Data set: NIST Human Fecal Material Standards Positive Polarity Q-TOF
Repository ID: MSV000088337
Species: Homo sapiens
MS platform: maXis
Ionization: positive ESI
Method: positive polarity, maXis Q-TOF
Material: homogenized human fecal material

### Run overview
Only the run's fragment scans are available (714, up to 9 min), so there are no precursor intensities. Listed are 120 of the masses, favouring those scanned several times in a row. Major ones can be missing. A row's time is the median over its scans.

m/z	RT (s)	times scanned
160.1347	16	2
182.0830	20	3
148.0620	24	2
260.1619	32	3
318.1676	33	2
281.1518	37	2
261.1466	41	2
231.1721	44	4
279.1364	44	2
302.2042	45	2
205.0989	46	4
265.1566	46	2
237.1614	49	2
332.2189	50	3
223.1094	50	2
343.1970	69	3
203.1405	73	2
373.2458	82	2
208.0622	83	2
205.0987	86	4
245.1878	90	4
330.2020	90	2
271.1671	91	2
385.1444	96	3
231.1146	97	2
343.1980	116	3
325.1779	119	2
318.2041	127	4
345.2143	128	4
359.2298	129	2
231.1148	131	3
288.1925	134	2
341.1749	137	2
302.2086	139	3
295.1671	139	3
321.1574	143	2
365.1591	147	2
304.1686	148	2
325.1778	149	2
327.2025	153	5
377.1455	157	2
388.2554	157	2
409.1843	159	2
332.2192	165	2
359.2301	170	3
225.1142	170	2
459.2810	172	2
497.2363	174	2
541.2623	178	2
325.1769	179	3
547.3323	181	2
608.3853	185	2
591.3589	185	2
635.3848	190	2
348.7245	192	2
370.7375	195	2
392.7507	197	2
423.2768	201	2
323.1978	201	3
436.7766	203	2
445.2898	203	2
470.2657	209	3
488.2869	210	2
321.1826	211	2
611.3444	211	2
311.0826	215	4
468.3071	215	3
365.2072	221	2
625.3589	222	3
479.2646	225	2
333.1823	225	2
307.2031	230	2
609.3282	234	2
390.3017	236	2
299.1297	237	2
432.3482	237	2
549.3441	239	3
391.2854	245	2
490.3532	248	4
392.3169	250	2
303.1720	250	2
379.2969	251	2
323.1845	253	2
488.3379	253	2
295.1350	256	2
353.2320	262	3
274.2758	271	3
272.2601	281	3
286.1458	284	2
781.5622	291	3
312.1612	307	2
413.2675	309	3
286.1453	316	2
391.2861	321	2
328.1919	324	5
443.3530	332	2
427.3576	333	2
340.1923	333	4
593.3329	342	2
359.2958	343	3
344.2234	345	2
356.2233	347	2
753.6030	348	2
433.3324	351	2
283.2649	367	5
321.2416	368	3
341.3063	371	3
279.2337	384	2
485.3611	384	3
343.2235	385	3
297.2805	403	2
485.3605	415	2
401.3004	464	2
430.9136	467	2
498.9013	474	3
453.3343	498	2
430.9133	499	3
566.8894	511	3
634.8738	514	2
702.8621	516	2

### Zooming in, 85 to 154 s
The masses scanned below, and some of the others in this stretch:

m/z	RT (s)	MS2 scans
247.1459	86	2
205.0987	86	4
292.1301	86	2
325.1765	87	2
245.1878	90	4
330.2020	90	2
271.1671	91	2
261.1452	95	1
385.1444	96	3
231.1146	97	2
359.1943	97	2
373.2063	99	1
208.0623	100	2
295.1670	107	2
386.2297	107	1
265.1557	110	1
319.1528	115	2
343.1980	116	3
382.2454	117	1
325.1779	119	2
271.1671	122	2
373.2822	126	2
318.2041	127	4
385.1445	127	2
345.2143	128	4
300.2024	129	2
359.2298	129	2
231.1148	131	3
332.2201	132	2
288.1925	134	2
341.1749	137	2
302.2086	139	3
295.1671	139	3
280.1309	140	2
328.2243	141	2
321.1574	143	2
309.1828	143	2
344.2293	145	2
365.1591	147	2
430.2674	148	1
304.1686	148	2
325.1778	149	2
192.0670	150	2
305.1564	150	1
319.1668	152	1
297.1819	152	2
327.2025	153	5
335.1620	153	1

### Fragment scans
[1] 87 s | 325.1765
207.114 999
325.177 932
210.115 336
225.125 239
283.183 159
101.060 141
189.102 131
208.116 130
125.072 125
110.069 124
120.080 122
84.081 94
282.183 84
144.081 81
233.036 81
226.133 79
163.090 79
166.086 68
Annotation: Ion formula probably C16H25N2O5+. This scan alone may not settle the call.
Peak formulas, by exact mass: 325.177 = C16H25N2O5+ (precursor); 225.125 = C11H17N2O3+; 210.115 = C11H16NO3+; 207.114 = C11H15N2O2+; 166.086 = C9H12NO2+; 144.081 = C10H10N+; 125.072 = C6H9N2O+; 120.080 = C8H10N+; 101.060 = C5H9O2+; 84.081 = C5H10N+

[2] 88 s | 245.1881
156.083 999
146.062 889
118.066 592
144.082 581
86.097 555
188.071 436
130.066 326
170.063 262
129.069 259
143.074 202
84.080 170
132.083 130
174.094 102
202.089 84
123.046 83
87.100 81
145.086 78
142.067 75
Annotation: Ion formula probably C12H25N2O3+. This scan alone may not settle the call. Some main peaks are unassigned, so the spectrum may be mixed.

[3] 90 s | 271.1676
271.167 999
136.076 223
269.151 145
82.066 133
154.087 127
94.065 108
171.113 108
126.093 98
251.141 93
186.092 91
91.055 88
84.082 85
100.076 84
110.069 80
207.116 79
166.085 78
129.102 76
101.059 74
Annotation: Ion formula probably C13H23N2O4+. This scan alone may not settle the call.
Peak formulas, by exact mass: 271.167 = C13H23N2O4+ (precursor); 207.116 = C11H15N2O2+; 186.092 = C12H12NO+; 171.113 = C8H15N2O2+; 154.087 = C8H12NO2+; 136.076 = C8H10NO+; 129.102 = C6H13N2O+; 126.093 = C7H12NO+; 101.059 = C5H9O2+; 100.076 = C5H10NO+; 94.065 = C6H8N+; 91.055 = C7H7+; 84.082 = C5H10N+; 82.066 = C5H8N+

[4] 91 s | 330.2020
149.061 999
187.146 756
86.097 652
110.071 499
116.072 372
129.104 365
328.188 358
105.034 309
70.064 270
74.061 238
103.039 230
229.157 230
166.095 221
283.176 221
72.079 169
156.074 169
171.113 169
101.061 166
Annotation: Ion C15H28N3O5+, likely [M+H]+ of C15H27N3O5; structure open. This scan alone may not settle the call.
Peak formulas, by exact mass: 229.157 = C11H21N2O3+; 187.146 = C9H19N2O2+; 171.113 = C8H15N2O2+; 149.061 = C9H9O2+; 129.104 = C6H13N2O+; 116.072 = C5H10NO2+; 110.071 = C5H8N3+; 105.034 = C7H5O+; 103.039 = C4H7O3+; 101.061 = C5H9O2+; 86.097 = C5H12N+; 74.061 = C3H8NO+; 70.064 = C4H8N+

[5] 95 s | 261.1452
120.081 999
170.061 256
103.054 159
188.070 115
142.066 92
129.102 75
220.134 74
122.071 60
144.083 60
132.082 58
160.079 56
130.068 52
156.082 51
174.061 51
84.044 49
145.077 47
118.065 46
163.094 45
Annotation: Tentative formulas, best first: C11H21N2O5+ 0.18.

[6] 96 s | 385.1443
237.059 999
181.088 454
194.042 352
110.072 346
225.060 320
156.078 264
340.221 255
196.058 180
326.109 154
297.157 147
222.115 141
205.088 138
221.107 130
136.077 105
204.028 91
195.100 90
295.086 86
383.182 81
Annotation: Ion formula probably C17H25N2O6S+. This scan alone may not settle the call.
Peak formulas, by exact mass: 326.109 = C15H20NO5S+ (C2H5NO lost); 297.157 = C16H25O3S+ (CN2O3 lost); 237.059 = C12H13O3S+; 225.060 = C11H13O3S+; 221.107 = C15H13N2+; 205.088 = C12H13O3+; 195.100 = C6H15N2O5+; 181.088 = C10H13O3+; 136.077 = C8H10NO+

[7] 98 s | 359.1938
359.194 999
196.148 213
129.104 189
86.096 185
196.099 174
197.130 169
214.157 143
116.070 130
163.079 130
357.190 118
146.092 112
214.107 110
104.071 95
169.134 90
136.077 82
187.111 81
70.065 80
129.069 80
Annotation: Small ions: 116.070 C5H10NO2+, 104.071 C4H10NO2+, 86.096 C5H12N+, 70.065 C4H8N+. Commonly read as 86.096 (leucine or isoleucine immonium), 70.065 (proline immonium), though other structures fit. Tentative formulas, best first: C15H27N4O6+ 0.25.

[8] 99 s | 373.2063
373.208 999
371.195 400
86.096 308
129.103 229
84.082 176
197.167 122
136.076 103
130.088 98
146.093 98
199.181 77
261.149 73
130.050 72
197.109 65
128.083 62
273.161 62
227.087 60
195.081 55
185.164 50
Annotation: Small ions: 86.096 C5H12N+, 84.082 C5H10N+. Commonly read as 86.096 (leucine or isoleucine immonium), 84.082 (lysine or pipecolate immonium), though other structures fit.

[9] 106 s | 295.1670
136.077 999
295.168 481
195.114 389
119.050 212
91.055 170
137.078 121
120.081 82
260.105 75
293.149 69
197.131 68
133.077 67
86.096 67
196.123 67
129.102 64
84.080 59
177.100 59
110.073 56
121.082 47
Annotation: Ion C15H23N2O4+, likely [M+H]+ of C15H22N2O4; structure open. Class: Carboxylic acids and derivatives.
Peak formulas, by exact mass: 295.168 = C15H23N2O4+ (precursor); 197.131 = C10H17N2O2+ (C5H6O2 lost); 195.114 = C10H15N2O2+; 136.077 = C8H10NO+; 133.077 = C8H9N2+; 129.102 = C6H13N2O+; 120.081 = C8H10N+; 119.050 = C8H7O+; 91.055 = C7H7+; 86.096 = C5H12N+; 84.080 = C5H10N+
Candidates for C15H22N2O4 [M+H]+, with the chance of each: H-Tyr-Ile-OH, CCC(C)C(NC(=O)C(N)Cc1ccc(O)cc1)C(=O)O (0.15); H-Tyr-Leu-OH, CC(C)CC(NC(=O)C(N)Cc1ccc(O)cc1)C(=O)O (0.09); none of these (0.76)

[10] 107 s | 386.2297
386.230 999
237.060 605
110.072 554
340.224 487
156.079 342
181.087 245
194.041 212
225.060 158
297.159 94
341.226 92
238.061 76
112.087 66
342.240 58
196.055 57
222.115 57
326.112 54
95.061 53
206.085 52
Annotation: Ion formula probably C18H32N3O6+. This scan alone may not settle the call.
Peak formulas, by exact mass: 386.230 = C18H32N3O6+ (precursor); 342.240 = C17H32N3O4+ (CO2 lost); 340.224 = C17H30N3O4+ (CH2O2 lost); 222.115 = C12H16NO3+; 196.055 = C4H10N3O6+; 194.041 = C4H8N3O6+; 181.087 = C10H13O3+; 112.087 = C5H10N3+; 110.072 = C5H8N3+; 95.061 = C5H7N2+

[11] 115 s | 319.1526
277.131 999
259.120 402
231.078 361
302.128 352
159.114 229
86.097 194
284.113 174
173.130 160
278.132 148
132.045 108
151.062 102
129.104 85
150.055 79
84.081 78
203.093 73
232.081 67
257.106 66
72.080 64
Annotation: Ion formula probably C14H19N6O3+. This scan alone may not settle the call.
Peak formulas, by exact mass: 302.128 = C14H16N5O3+ (NH3 lost); 284.113 = C14H14N5O2+ (H2O + NH3 lost); 277.131 = C13H17N4O3+ (CH2N2 lost); 259.120 = C13H15N4O2+ (CH4N2O lost); 257.106 = C13H13N4O2+ (CH6N2O lost); 231.078 = C12H11N2O3+ (C2H8N4 lost); 203.093 = C10H11N4O+; 159.114 = C7H15N2O2+; 151.062 = C6H7N4O+; 150.055 = C8H8NO2+; 132.045 = C8H6NO+; 129.104 = C6H13N2O+; 86.097 = C5H12N+; 84.081 = C5H10N+; 72.080 = C4H10N+

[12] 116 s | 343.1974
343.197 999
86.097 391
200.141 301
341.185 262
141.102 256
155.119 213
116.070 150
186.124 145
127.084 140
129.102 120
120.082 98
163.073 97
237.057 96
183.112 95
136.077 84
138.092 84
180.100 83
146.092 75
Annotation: Ion C15H27N4O5+, likely [M+H]+ of C15H26N4O5; structure open. This scan alone may not settle the call.
Peak formulas, by exact mass: 343.197 = C15H27N4O5+ (precursor); 200.141 = C9H18N3O2+; 186.124 = C8H16N3O2+; 183.112 = C4H15N4O4+; 163.073 = C5H11N2O4+; 155.119 = C8H15N2O+; 146.092 = C5H12N3O2+; 141.102 = C7H13N2O+; 138.092 = C8H12NO+; 136.077 = C8H10NO+; 129.102 = C6H13N2O+; 120.082 = C8H10N+; 116.070 = C5H10NO2+; 86.097 = C5H12N+
Candidates for C15H26N4O5 [M+H]+, with the chance of each: Asn-Ile-Pro, CCC(C)C(NC(=O)C(N)CC(N)=O)C(=O)N1CCCC1C(=O)O (0.13); Asn-Leu-Pro, CC(C)CC(NC(=O)C(N)CC(N)=O)C(=O)N1CCCC1C(=O)O (0.03); none of these (0.84)

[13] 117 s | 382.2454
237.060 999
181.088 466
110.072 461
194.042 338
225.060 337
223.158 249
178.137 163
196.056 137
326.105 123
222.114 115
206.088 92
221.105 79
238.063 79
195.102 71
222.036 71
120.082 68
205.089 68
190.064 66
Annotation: The ion is C18H32N5O4+. This scan alone may not settle the call.

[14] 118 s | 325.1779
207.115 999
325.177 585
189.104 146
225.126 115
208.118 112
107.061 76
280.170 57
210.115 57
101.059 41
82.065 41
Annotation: Ion C16H25N2O5+, likely [M+H]+ of C16H24N2O5; structure open. This scan alone may not settle the call.
Peak formulas, by exact mass: 325.177 = C16H25N2O5+ (precursor); 225.126 = C11H17N2O3+; 210.115 = C11H16NO3+; 207.115 = C11H15N2O2+; 189.104 = C11H13N2O+; 107.061 = C6H7N2+; 101.059 = C5H9O2+; 82.065 = C5H8N+

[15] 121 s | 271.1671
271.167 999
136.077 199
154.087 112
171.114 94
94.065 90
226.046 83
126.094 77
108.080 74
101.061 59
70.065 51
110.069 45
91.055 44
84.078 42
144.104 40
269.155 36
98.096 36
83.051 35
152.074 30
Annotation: Ion C13H23N2O4+, likely [M+H]+ of C13H22N2O4; structure open.
Peak formulas, by exact mass: 271.167 = C13H23N2O4+ (precursor); 171.114 = C8H15N2O2+; 154.087 = C8H12NO2+; 144.104 = C7H14NO2+; 136.077 = C8H10NO+; 126.094 = C7H12NO+; 108.080 = C7H10N+; 101.061 = C5H9O2+; 98.096 = C6H12N+; 94.065 = C6H8N+; 91.055 = C7H7+; 83.051 = C5H7O+; 70.065 = C4H8N+
Candidates for C13H22N2O4 [M+H]+, with the chance of each: O=C(O)CCCCN=CCC=NCCCCC(=O)O (in silico) (0.10); none of these (0.90)

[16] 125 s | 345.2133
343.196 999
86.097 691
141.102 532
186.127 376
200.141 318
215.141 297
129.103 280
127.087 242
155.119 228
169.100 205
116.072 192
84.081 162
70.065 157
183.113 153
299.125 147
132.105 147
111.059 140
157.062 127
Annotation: Ion C15H29N4O5+, likely [M+H]+ of C15H28N4O5; structure open.
Peak formulas, by exact mass: 215.141 = C10H19N2O3+; 200.141 = C9H18N3O2+; 183.113 = C9H15N2O2+; 169.100 = C8H13N2O2+; 157.062 = C6H9N2O3+; 155.119 = C8H15N2O+; 141.102 = C7H13N2O+; 132.105 = C6H14NO2+; 129.103 = C6H13N2O+; 127.087 = C6H11N2O+; 116.072 = C5H10NO2+; 86.097 = C5H12N+; 84.081 = C5H10N+; 70.065 = C4H8N+

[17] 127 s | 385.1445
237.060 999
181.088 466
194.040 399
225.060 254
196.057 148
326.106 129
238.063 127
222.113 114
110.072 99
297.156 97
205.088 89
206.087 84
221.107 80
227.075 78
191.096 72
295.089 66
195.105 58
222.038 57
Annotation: Ion formula probably C17H25N2O6S+.
Peak formulas, by exact mass: 326.106 = C15H20NO5S+ (C2H5NO lost); 297.156 = C16H25O3S+ (CN2O3 lost); 237.060 = C12H13O3S+; 227.075 = C11H15O3S+; 225.060 = C11H13O3S+; 222.113 = C12H16NO3+; 222.038 = C14H8NS+; 206.087 = C8H16NO3S+; 195.105 = C8H19O3S+; 181.088 = C10H13O3+

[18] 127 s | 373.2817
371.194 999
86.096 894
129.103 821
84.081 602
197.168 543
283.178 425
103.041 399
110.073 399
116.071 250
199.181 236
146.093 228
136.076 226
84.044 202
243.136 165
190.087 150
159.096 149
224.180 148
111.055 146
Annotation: Ion C18H37N4O4+, likely [M+H]+ of C18H36N4O4; structure open. This scan alone may not settle the call.
Peak formulas, by exact mass: 243.136 = C11H19N2O4+; 199.181 = C11H23N2O+; 197.168 = C11H21N2O+; 190.087 = C11H12NO2+; 146.093 = C5H12N3O2+; 136.076 = C8H10NO+; 129.103 = C6H13N2O+; 116.071 = C5H10NO2+; 111.055 = C5H7N2O+; 110.073 = C5H8N3+; 103.041 = C4H7O3+; 86.096 = C5H12N+; 84.081 = C5H10N+; 84.044 = C4H6NO+

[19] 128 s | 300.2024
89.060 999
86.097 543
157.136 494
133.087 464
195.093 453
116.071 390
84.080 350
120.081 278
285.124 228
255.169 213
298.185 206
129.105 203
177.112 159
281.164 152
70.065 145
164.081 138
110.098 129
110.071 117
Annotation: Small ions: 129.105 C6H13N2O+, 116.071 C5H10NO2+, 110.098 C7H12N+, 89.060 C4H9O2+, 86.097 C5H12N+, 84.080 C5H10N+, 70.065 C4H8N+. Commonly read as 89.060 (polyethylene glycol unit), 86.097 (leucine or isoleucine immonium), 84.080 (lysine or pipecolate immonium), though other structures fit.

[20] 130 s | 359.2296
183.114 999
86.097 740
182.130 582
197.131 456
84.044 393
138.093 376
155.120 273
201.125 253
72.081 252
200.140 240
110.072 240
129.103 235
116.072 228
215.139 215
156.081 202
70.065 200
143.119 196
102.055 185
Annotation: [M+H]+ of C16H30N4O5; a weak lead is Gln-Val-Leu, CC(C)CC(NC(=O)C(NC(=O)C(N)CCC(N)=O)C(C)C)C(=O)O or something close to it.
Peak formulas, by exact mass: 215.139 = C10H19N2O3+; 201.125 = C9H17N2O3+; 200.140 = C9H18N3O2+; 197.131 = C10H17N2O2+; 183.114 = C9H15N2O2+; 182.130 = C9H16N3O+; 156.081 = C11H10N+; 155.120 = C8H15N2O+; 143.119 = C7H15N2O+; 138.093 = C8H12NO+; 129.103 = C6H13N2O+; 116.072 = C5H10NO2+; 110.072 = C5H8N3+; 102.055 = C4H8NO2+; 86.097 = C5H12N+; 84.044 = C4H6NO+; 72.081 = C4H10N+; 70.065 = C4H8N+
Candidates for C16H30N4O5 [M+H]+, with the chance of each: Gln-Val-Leu, CC(C)CC(NC(=O)C(NC(=O)C(N)CCC(N)=O)C(C)C)C(=O)O (0.28); Gln-Val-Ile, CCC(C)C(NC(=O)C(NC(=O)C(N)CCC(N)=O)C(C)C)C(=O)O (0.08); none of these (0.64)

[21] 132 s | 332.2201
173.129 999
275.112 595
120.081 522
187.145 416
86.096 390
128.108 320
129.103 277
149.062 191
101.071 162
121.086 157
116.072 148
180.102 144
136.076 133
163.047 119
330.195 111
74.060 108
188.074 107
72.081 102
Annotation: Ion C15H30N3O5+, likely [M+H]+ of C15H29N3O5; structure open.
Peak formulas, by exact mass: 187.145 = C9H19N2O2+; 180.102 = C10H14NO2+; 173.129 = C8H17N2O2+; 149.062 = C9H9O2+; 136.076 = C8H10NO+; 129.103 = C6H13N2O+; 128.108 = C7H14NO+; 120.081 = C8H10N+; 116.072 = C5H10NO2+; 101.071 = C4H9N2O+; 86.096 = C5H12N+; 74.060 = C3H8NO+; 72.081 = C4H10N+
Candidates for C15H29N3O5 [M+H]+, with the chance of each: Thr-Val-Ile, CCC(C)C(NC(=O)C(NC(=O)C(N)C(C)O)C(C)C)C(=O)O (0.19); Thr-Val-Leu, CC(C)CC(NC(=O)C(NC(=O)C(N)C(C)O)C(C)C)C(=O)O (0.17); none of these (0.64)

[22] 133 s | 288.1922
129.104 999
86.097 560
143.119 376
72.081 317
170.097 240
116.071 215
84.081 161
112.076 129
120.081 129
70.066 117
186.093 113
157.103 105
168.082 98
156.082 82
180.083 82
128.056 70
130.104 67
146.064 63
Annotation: Ion C13H26N3O4+, likely [M+H]+ of C13H25N3O4; structure open.
Peak formulas, by exact mass: 170.097 = C12H12N+; 157.103 = C12H13+; 156.082 = C11H10N+; 143.119 = C7H15N2O+; 129.104 = C6H13N2O+; 120.081 = C8H10N+; 116.071 = C5H10NO2+; 112.076 = C6H10NO+; 86.097 = C5H12N+; 84.081 = C5H10N+; 72.081 = C4H10N+; 70.066 = C4H8N+

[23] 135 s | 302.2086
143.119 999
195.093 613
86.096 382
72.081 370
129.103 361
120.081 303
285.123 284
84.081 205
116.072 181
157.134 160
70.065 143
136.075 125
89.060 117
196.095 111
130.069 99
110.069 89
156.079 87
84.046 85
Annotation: Ion C14H28N3O4+, likely [M+H]+ of C14H27N3O4; structure open. This scan alone may not settle the call.
Peak formulas, by exact mass: 157.134 = C8H17N2O+; 143.119 = C7H15N2O+; 136.075 = C8H10NO+; 129.103 = C6H13N2O+; 120.081 = C8H10N+; 116.072 = C5H10NO2+; 86.096 = C5H12N+; 84.081 = C5H10N+; 84.046 = C4H6NO+; 72.081 = C4H10N+; 70.065 = C4H8N+
Candidates for C14H27N3O4 [M+H]+, with the chance of each: Ala-Leu-Val, CC(C)CC(NC(=O)C(C)N)C(=O)NC(C(=O)O)C(C)C (0.10); Ala-Ile-Val, CCC(C)C(NC(=O)C(C)N)C(=O)NC(C(=O)O)C(C)C (0.09); none of these (0.81)

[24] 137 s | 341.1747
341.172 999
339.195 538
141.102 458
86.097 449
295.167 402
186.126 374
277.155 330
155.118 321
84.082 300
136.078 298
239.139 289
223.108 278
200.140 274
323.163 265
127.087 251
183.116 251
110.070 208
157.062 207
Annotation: Ion formula probably C16H25N2O6+. This scan alone may not settle the call.
Peak formulas, by exact mass: 341.172 = C16H25N2O6+ (precursor); 323.163 = C16H23N2O5+ (H2O lost); 295.167 = C15H23N2O4+ (CH2O2 lost); 277.155 = C15H21N2O3+ (CH2O2 + H2O lost); 239.139 = C12H19N2O3+; 223.108 = C11H15N2O3+; 183.116 = C9H15N2O2+; 157.062 = C6H9N2O3+; 155.118 = C8H15N2O+; 141.102 = C7H13N2O+; 136.078 = C8H10NO+; 127.087 = C6H11N2O+; 86.097 = C5H12N+; 84.082 = C5H10N+

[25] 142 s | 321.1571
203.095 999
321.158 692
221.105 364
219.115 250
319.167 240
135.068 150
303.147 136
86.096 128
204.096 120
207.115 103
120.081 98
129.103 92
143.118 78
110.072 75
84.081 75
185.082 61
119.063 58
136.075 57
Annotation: Ion formula probably C15H21N4O4+.
Peak formulas, by exact mass: 321.158 = C15H21N4O4+ (precursor); 303.147 = C15H19N4O3+ (H2O lost); 221.105 = C10H13N4O2+; 219.115 = C12H15N2O2+; 207.115 = C11H15N2O2+; 203.095 = C10H11N4O+; 143.118 = C7H15N2O+; 135.068 = C6H7N4+; 129.103 = C6H13N2O+; 120.081 = C8H10N+; 119.063 = C7H7N2+; 110.072 = C5H8N3+; 86.096 = C5H12N+; 84.081 = C5H10N+

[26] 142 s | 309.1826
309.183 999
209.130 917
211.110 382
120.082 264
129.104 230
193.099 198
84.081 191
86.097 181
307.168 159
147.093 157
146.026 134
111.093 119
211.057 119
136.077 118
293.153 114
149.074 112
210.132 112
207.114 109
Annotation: Small ions: 86.097 C5H12N+, 84.081 C5H10N+. Commonly read as 86.097 (leucine or isoleucine immonium), 84.081 (lysine or pipecolate immonium), though other structures fit. Tentative formulas, best first: C16H25N2O4+ 0.32.

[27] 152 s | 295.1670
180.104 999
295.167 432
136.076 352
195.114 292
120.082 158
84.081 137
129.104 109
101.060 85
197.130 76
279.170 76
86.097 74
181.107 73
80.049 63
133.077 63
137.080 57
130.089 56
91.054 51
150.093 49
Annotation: [M+H]+ of C15H22N2O4; a weak lead is H-Tyr-Leu-OH, CC(C)CC(NC(=O)C(N)Cc1ccc(O)cc1)C(=O)O or something close to it.
Peak formulas, by exact mass: 295.167 = C15H23N2O4+ (precursor); 197.130 = C10H17N2O2+ (C5H6O2 lost); 195.114 = C10H15N2O2+; 180.104 = C10H14NO2+; 150.093 = C9H12NO+; 136.076 = C8H10NO+; 133.077 = C8H9N2+; 130.089 = C6H12NO2+; 129.104 = C6H13N2O+; 120.082 = C8H10N+; 101.060 = C5H9O2+; 91.054 = C7H7+; 86.097 = C5H12N+; 84.081 = C5H10N+; 80.049 = C5H6N+

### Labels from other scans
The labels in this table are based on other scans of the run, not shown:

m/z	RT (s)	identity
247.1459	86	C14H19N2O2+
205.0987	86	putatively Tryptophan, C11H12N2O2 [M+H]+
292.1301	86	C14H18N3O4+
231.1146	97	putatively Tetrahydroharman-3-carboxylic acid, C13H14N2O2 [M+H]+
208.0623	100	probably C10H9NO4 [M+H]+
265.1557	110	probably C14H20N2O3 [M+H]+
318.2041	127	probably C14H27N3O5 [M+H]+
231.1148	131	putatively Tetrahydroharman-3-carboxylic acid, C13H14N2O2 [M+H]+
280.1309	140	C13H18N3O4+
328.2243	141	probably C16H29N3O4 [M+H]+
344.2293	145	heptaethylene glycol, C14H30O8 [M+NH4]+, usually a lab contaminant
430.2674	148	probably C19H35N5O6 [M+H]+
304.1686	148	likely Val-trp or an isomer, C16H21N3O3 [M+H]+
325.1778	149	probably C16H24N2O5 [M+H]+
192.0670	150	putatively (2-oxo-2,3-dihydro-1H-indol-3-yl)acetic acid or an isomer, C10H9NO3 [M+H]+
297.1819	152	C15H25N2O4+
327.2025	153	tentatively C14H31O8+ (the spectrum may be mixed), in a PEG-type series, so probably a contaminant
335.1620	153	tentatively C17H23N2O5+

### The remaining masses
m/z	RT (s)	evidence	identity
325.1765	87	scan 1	tentatively C16H25N2O5+
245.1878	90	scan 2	tentatively C12H25N2O3+ (the spectrum may be mixed)
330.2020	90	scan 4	probably C15H27N3O5 [M+H]+
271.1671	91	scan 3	tentatively C13H23N2O4+
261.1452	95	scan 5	not assigned
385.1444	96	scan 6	tentatively C17H25N2O6S+
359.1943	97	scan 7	not assigned
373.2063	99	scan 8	not assigned
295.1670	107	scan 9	probably C15H22N2O4 [M+H]+
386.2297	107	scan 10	tentatively C18H32N3O6+
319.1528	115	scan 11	tentatively C14H19N6O3+
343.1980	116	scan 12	probably C15H26N4O5 [M+H]+
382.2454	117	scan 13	probably C18H32N5O4+
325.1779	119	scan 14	probably C16H24N2O5 [M+H]+
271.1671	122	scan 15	probably C13H22N2O4 [M+H]+
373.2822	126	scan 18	probably C18H36N4O4 [M+H]+
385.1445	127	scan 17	tentatively C17H25N2O6S+
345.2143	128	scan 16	probably C15H28N4O5 [M+H]+
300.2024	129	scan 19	not assigned
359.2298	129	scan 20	tentatively Gln-Val-Leu or an isomer, C16H30N4O5 [M+H]+
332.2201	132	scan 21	probably C15H29N3O5 [M+H]+
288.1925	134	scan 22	probably C13H25N3O4 [M+H]+
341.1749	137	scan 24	tentatively C16H25N2O6+
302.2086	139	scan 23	probably C14H27N3O4 [M+H]+
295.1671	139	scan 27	tentatively H-Tyr-Leu-OH or an isomer, C15H22N2O4 [M+H]+
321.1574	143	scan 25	tentatively C15H21N4O4+
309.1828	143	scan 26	not assigned
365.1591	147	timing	probably [M+K]+ of the molecule that gives 344.2293 (heptaethylene glycol), usually a lab contaminant
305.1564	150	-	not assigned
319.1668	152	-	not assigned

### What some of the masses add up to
- At 145 s, 2 masses probably come from one molecule, heptaethylene glycol (C14H30O8), usually a lab contaminant: 344.2293 [M+NH4]+ and 365.1591 [M+K]+.